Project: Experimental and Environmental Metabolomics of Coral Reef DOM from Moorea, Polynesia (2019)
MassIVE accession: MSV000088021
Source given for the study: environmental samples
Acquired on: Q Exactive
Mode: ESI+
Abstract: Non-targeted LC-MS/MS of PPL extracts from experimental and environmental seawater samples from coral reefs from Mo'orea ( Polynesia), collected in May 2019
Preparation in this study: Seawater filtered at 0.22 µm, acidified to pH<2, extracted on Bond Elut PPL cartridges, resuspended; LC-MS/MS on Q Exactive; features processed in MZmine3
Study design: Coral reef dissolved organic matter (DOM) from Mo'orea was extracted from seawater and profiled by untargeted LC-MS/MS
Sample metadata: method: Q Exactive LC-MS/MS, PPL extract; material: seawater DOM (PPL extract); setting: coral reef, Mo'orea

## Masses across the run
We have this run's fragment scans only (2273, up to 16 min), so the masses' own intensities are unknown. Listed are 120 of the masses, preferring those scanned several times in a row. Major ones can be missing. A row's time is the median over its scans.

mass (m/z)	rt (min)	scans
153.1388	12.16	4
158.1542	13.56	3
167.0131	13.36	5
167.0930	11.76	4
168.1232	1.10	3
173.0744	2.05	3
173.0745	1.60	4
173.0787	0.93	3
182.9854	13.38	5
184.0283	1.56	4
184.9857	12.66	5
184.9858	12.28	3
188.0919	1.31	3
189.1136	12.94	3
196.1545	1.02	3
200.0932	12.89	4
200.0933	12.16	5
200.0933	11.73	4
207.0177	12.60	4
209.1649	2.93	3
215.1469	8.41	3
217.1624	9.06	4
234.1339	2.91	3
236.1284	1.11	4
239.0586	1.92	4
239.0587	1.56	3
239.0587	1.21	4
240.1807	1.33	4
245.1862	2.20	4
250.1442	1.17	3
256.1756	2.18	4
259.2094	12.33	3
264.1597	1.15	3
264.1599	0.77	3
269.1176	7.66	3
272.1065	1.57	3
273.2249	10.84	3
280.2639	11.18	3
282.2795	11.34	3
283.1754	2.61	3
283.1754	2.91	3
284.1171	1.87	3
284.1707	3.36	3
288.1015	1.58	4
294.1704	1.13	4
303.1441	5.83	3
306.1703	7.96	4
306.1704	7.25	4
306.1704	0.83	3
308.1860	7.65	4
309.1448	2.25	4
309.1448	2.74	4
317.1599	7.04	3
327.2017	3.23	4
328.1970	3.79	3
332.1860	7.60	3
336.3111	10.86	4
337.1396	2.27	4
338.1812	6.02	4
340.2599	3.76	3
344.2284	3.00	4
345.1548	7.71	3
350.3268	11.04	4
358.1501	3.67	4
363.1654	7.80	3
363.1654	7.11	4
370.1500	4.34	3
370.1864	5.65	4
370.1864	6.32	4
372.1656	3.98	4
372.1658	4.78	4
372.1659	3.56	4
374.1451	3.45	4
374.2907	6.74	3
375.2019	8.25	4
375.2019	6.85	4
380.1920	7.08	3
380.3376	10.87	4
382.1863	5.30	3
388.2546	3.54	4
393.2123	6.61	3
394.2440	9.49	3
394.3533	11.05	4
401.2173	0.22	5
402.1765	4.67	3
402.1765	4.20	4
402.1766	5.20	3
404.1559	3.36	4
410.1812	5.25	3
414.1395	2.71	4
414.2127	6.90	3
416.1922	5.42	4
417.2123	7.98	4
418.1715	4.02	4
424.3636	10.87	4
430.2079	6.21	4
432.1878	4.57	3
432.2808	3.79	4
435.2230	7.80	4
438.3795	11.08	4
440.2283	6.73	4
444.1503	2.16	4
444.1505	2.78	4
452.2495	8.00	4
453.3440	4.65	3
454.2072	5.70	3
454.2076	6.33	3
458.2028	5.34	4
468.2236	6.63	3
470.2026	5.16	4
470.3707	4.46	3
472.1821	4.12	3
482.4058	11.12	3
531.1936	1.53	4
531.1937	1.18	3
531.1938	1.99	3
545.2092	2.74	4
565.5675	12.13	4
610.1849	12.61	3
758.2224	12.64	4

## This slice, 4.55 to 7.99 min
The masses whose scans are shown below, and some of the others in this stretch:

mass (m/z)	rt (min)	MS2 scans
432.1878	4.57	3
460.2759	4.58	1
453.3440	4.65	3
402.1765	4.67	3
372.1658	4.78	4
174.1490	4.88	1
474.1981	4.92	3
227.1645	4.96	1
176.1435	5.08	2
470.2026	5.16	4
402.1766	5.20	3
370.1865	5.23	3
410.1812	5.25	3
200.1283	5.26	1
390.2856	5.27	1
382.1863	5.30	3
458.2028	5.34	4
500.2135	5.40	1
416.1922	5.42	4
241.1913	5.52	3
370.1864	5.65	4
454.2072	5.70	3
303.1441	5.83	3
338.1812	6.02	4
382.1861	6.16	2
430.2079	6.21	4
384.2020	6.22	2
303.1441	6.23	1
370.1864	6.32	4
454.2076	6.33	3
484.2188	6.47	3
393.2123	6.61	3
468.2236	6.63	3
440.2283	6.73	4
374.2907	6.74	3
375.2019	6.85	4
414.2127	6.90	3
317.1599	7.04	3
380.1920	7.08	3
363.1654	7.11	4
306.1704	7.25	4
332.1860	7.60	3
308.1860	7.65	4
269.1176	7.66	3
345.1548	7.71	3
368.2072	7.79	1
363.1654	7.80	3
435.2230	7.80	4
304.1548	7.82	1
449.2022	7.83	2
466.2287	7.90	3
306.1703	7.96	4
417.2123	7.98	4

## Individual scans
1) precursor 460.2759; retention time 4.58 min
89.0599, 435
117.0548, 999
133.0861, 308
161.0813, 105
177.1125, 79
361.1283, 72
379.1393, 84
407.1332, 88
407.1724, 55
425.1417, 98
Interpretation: Ion C19H42NO11+, likely [M+NH4]+ of C19H38O11; structure open. Estimated probability 0.99.
Chance of each structure for C19H38O11 [M+NH4]+:
  COC(=O)COCCOCCOCCOCCOCCOCCOCCOCCO, p=0.23
  O=C(O)CCOCCOCCOCCOCCOCCOCCOCCOCCO, p=0.07
  not listed, p=0.70
Peaks:
  177.1125 C8H17O4+
  161.0813 C7H13O4+
  133.0861 C6H13O3+
  117.0548 C5H9O3+
  89.0599 C4H9O2+

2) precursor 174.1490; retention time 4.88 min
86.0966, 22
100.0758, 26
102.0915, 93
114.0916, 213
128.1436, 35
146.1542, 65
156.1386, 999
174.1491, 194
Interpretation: Ion C9H20NO2+, likely [M+H]+ of C9H19NO2; structure open. Estimated probability 0.90.
Peaks:
  174.1491 C9H20NO2+ (precursor)
  156.1386 C9H18NO+ (H2O lost)
  146.1542 C8H20NO+ (CO lost)
  114.0916 C6H12NO+ (C3H8O lost)
  102.0915 C5H12NO+ (C4H8O lost)

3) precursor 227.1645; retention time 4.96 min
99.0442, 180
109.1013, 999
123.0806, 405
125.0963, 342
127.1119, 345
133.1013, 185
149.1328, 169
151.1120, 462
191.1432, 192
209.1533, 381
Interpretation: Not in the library, but it fragments like 7-methylidene-10-oxo-4-propan-2-ylundec-5-enoic acid (C=C(C=CC(CCC(=O)O)C(C)C)CCC(C)=O) offset by -26.0157 = -C2H2. Likely C13H22O3, observed as [M+H]+. The formula is firmer than the structure.
Peaks:
  209.1533 C13H21O2+ (H2O lost)
  191.1432 C13H19O+ (2 H2O lost)
  151.1120 C10H15O+ (C3H8O2 lost)
  149.1328 C11H17+ (C2H6O3 lost)
  133.1013 C10H13+
  127.1119 C8H15O+ (C5H8O2 lost)
  123.0806 C8H11O+ (C5H12O2 lost)
  109.1013 C8H13+ (C5H10O3 lost)
  99.0442 C5H7O2+ (C8H16O lost)

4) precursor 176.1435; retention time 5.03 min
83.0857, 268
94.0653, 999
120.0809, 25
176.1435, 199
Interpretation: Composition C12H18N+; not identified further. Estimated probability 1.00.
Peaks:
  176.1435 C12H18N+ (precursor)
  94.0653 C6H8N+ (C6H10 lost)
  83.0857 C6H11+ (C6H7N lost)

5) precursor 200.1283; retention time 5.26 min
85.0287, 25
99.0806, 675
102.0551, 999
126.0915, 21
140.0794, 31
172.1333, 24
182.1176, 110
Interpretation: Composition C10H18NO3+; not identified further. Estimated probability 1.00.
Peaks:
  182.1176 C10H16NO2+ (H2O lost)
  102.0551 C4H8NO2+ (C6H10O lost)
  99.0806 C6H11O+ (C4H7NO2 lost)

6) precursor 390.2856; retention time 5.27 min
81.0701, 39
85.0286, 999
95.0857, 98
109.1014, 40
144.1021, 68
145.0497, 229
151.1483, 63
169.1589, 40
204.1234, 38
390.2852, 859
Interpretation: [M+H]+ of CAR 13:0;O2, C20H39NO6 (rule-based lipid annotation).
Peaks:
  390.2852 C20H40NO6+ (precursor)
  169.1589 C11H21O+
  151.1483 C11H19+
  145.0497 C6H9O4+
  144.1021 C7H14NO2+
  95.0857 C7H11+
  85.0286 C4H5O2+

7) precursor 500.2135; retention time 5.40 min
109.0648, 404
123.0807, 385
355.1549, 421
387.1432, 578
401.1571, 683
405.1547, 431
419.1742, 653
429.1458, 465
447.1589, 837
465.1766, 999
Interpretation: Composition C23H34NO11+; not identified further. Estimated probability 0.99.
Peaks:
  465.1766 C23H29O10+ (H2O + NH3 lost)
  405.1547 C21H25O8+
  355.1549 C21H23O5+
  123.0807 C8H11O+
  109.0648 C7H9O+

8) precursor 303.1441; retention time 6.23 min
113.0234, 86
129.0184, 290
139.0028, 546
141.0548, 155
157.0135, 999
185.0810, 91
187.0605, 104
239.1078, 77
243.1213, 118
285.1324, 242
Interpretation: Composition C14H23O7+; not identified further. Estimated probability 1.00.
Peaks:
  187.0605 C8H11O5+ (C6H12O2 lost)
  185.0810 C9H13O4+ (C5H10O3 lost)
  157.0135 C6H5O5+ (C8H18O2 lost)
  141.0548 C7H9O3+ (C7H14O4 lost)
  129.0184 C5H5O4+ (C9H18O3 lost)
  113.0234 C5H5O3+ (C9H18O4 lost)

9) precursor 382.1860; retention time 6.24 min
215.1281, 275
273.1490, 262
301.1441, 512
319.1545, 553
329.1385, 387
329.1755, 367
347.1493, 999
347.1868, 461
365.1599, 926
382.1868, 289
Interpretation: Composition C19H28NO7+; not identified further. Estimated probability 0.99.
Peaks:
  382.1868 C19H28NO7+ (precursor)
  365.1599 C19H25O7+ (NH3 lost)
  347.1493 C19H23O6+ (H2O + NH3 lost)
  329.1385 C19H21O5+ (2 H2O + NH3 lost)
  319.1545 C18H23O5+ (CH5NO2 lost)
  301.1441 C18H21O4+
  273.1490 C17H21O3+ (C2H7NO4 lost)
  215.1281 C11H19O4+ (C8H9NO3 lost)

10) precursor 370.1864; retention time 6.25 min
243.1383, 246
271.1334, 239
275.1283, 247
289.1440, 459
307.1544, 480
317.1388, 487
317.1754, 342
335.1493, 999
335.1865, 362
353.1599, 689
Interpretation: Ion C18H28NO7+, likely [M+NH4]+ of C18H24O7; structure open. Estimated probability 0.99.
Peaks:
  353.1599 C18H25O7+ (NH3 lost)
  335.1493 C18H23O6+ (H2O + NH3 lost)
  317.1388 C18H21O5+ (2 H2O + NH3 lost)
  307.1544 C17H23O5+ (CH5NO2 lost)
  289.1440 C17H21O4+
  275.1283 C16H19O4+
  271.1334 C17H19O3+
  243.1383 C16H19O2+

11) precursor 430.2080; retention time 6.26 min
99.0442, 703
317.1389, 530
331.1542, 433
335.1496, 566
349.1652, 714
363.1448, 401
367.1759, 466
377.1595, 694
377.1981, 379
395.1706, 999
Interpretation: Ion C20H32NO9+, likely [M+NH4]+ of C20H28O9; structure open. Estimated probability 0.97.
Peaks:
  395.1706 C20H27O8+ (H2O + NH3 lost)
  377.1595 C20H25O7+ (2 H2O + NH3 lost)
  367.1759 C19H27O7+ (CH5NO2 lost)
  363.1448 C19H23O7+
  349.1652 C19H25O6+
  335.1496 C18H23O6+
  331.1542 C19H23O5+
  317.1389 C18H21O5+
  99.0442 C5H7O2+

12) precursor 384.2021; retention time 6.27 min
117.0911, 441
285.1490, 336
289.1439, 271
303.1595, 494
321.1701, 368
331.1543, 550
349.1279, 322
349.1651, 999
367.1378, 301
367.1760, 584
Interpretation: Ion C19H30NO7+, likely [M+NH4]+ of C19H26O7; structure open. Estimated probability 0.98.
Peaks:
  367.1760 C19H27O7+ (NH3 lost)
  349.1651 C19H25O6+ (H2O + NH3 lost)
  331.1543 C19H23O5+ (2 H2O + NH3 lost)
  321.1701 C18H25O5+ (CH5NO2 lost)
  303.1595 C18H23O4+
  289.1439 C17H21O4+
  285.1490 C18H21O3+
  117.0911 C6H13O2+

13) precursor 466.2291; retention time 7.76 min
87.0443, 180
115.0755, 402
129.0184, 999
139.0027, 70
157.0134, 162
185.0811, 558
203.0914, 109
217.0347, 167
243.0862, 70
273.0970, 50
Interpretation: Ion C20H36NO11+, likely [M+NH4]+ of C20H32O11; structure open. Estimated probability 0.99.
Peaks:
  273.0970 C12H17O7+ (C8H19NO4 lost)
  243.0862 C11H15O6+
  217.0347 C8H9O7+
  203.0914 C9H15O5+
  185.0811 C9H13O4+
  157.0134 C6H5O5+
  129.0184 C5H5O4+
  115.0755 C6H11O2+
  87.0443 C4H7O2+

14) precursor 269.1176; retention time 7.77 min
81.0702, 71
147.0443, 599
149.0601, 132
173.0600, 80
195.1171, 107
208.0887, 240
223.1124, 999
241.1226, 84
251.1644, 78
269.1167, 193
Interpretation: Composition C17H17O3+; not identified further. Estimated probability 1.00.
Peaks:
  269.1167 C17H17O3+ (precursor)
  241.1226 C16H17O2+ (CO lost)
  223.1124 C16H15O+ (CH2O2 lost)
  208.0887 C15H12O+•
  195.1171 C15H15+ (C2H2O3 lost)
  173.0600 C11H9O2+ (C6H8O lost)
  149.0601 C9H9O2+ (C8H8O lost)
  147.0443 C9H7O2+ (C8H10O lost)
  81.0702 C6H9+ (C11H8O3 lost)

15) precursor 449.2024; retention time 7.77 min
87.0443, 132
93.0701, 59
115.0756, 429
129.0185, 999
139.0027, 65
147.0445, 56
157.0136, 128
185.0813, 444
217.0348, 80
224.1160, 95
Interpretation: Appears at about the same time as scan 13, and the two masses fit one molecule, C20H32O11, as [M+NH4]+ there and [M+H]+ here. So this ion is probably C20H33O11+.
Peaks:
  217.0348 C8H9O7+
  185.0813 C9H13O4+
  157.0136 C6H5O5+
  147.0445 C9H7O2+
  129.0185 C5H5O4+
  115.0756 C6H11O2+
  93.0701 C7H9+
  87.0443 C4H7O2+

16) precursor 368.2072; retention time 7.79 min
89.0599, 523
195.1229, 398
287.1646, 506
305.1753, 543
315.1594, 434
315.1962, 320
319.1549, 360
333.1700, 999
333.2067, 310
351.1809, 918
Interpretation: Ion C19H30NO6+, likely [M+NH4]+ of C19H26O6; structure open. Estimated probability 0.96.
Peaks:
  351.1809 C19H27O6+ (NH3 lost)
  333.1700 C19H25O5+ (H2O + NH3 lost)
  319.1549 C18H23O5+
  315.1594 C19H23O4+ (2 H2O + NH3 lost)
  305.1753 C18H25O4+ (CH5NO2 lost)
  287.1646 C18H23O3+
  195.1229 C8H19O5+ (C11H11NO lost)
  89.0599 C4H9O2+

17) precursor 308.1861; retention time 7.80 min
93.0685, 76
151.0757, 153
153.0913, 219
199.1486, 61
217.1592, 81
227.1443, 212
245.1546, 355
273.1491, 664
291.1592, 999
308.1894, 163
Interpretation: Ion C17H26NO4+, likely [M+NH4]+ of C17H22O4; structure open. Estimated probability 0.99.
Peaks:
  308.1894 C17H26NO4+ (precursor)
  291.1592 C17H23O4+ (NH3 lost)
  273.1491 C17H21O3+ (H2O + NH3 lost)
  245.1546 C16H21O2+ (CH5NO2 lost)
  227.1443 C16H19O+
  217.1592 C15H21O+ (C2H5NO3 lost)
  199.1486 C15H19+ (C2H7NO4 lost)
  153.0913 C9H13O2+ (C8H13NO2 lost)
  151.0757 C9H11O2+ (C8H15NO2 lost)

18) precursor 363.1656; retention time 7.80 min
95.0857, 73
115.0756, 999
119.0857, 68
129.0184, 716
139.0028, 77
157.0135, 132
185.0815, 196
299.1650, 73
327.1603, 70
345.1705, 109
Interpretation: Ion C16H27O9+, likely [M+H]+ of C16H26O9; structure open. Estimated probability 0.96.
Peaks:
  185.0815 C9H13O4+ (C7H14O5 lost)
  157.0135 C6H5O5+
  129.0184 C5H5O4+
  119.0857 C9H11+
  115.0756 C6H11O2+
  95.0857 C7H11+

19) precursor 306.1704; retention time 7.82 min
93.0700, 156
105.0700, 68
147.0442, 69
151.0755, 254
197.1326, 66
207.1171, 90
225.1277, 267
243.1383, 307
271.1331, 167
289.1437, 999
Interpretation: Ion C17H24NO4+, likely [M+NH4]+ of C17H20O4; structure open. Estimated probability 0.99.
Peaks:
  289.1437 C17H21O4+ (NH3 lost)
  271.1331 C17H19O3+ (H2O + NH3 lost)
  243.1383 C16H19O2+ (CH5NO2 lost)
  225.1277 C16H17O+
  207.1171 C16H15+
  197.1326 C15H17+ (C2H7NO4 lost)
  151.0755 C9H11O2+ (C8H13NO2 lost)
  147.0442 C9H7O2+ (C8H17NO2 lost)
  105.0700 C8H9+
  93.0700 C7H9+

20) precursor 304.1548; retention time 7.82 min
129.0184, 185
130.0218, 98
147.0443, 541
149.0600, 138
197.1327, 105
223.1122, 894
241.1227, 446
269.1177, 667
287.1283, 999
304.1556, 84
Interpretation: Composition C17H22NO4+; not identified further. Estimated probability 1.00.
Peaks:
  304.1556 C17H22NO4+ (precursor)
  287.1283 C17H19O4+ (NH3 lost)
  269.1177 C17H17O3+ (H2O + NH3 lost)
  241.1227 C16H17O2+ (CH5NO2 lost)
  223.1122 C16H15O+
  197.1327 C15H17+ (C2H5NO4 lost)
  149.0600 C9H9O2+ (C8H13NO2 lost)
  147.0443 C9H7O2+ (C8H15NO2 lost)
  129.0184 C5H5O4+ (C12H17N lost)

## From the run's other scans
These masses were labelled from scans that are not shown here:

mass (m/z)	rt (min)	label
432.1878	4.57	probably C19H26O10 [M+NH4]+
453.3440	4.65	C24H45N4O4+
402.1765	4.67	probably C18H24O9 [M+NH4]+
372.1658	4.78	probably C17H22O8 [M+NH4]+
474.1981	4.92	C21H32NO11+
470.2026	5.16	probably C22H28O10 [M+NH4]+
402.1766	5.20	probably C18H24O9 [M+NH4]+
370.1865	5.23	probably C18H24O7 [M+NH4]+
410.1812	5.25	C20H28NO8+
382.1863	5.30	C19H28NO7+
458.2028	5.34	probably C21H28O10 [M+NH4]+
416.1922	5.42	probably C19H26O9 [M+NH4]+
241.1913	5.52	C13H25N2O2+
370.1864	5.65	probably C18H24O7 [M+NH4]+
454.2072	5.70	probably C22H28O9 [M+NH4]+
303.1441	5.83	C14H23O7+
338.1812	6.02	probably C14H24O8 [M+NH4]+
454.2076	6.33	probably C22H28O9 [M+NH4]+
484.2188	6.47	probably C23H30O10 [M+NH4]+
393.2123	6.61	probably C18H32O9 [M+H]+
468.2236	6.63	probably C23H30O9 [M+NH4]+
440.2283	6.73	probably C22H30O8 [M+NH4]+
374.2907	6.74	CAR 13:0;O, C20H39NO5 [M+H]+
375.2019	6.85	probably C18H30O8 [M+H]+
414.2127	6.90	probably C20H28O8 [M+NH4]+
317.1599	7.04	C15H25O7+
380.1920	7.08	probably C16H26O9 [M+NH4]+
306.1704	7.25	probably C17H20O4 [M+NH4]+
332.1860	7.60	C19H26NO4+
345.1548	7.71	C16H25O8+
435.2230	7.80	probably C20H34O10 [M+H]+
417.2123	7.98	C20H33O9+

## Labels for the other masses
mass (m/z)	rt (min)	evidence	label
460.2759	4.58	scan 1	probably C19H38O11 [M+NH4]+, in a PEG-type series, so probably a contaminant
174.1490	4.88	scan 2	probably C9H19NO2 [M+H]+
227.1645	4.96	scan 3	probably C13H22O3 [M+H]+
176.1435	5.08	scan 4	C12H18N+
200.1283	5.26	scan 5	C10H18NO3+
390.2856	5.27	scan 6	CAR 13:0;O2, C20H39NO6 [M+H]+
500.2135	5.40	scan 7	C23H34NO11+
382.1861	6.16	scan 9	C19H28NO7+
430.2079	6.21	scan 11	probably C20H28O9 [M+NH4]+
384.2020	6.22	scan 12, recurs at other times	probably C19H26O7 [M+NH4]+ (perhaps background, or a peak's tail)
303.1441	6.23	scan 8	C14H23O7+
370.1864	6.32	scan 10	probably C18H24O7 [M+NH4]+
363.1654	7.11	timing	probably [M+H]+ of the molecule that gives 380.1920 (C16H26O9)
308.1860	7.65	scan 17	probably C17H22O4 [M+NH4]+
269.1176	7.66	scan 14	C17H17O3+
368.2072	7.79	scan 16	probably C19H26O6 [M+NH4]+
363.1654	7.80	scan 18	probably C16H26O9 [M+H]+
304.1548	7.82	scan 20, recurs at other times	C17H22NO4+ (perhaps background, or a peak's tail)
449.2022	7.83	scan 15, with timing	probably [M+H]+ of the molecule that gives 466.2287 (C20H32O11)
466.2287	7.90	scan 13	probably C20H32O11 [M+NH4]+
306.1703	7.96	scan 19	probably C17H20O4 [M+NH4]+

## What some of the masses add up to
- At 7.08 min, 2 masses probably come from one molecule, C16H26O9: 380.1920 [M+NH4]+ and 363.1654 [M+H]+.
- At 7.90 min, 2 masses probably come from one molecule, C20H32O11: 466.2287 [M+NH4]+ and 449.2022 [M+H]+.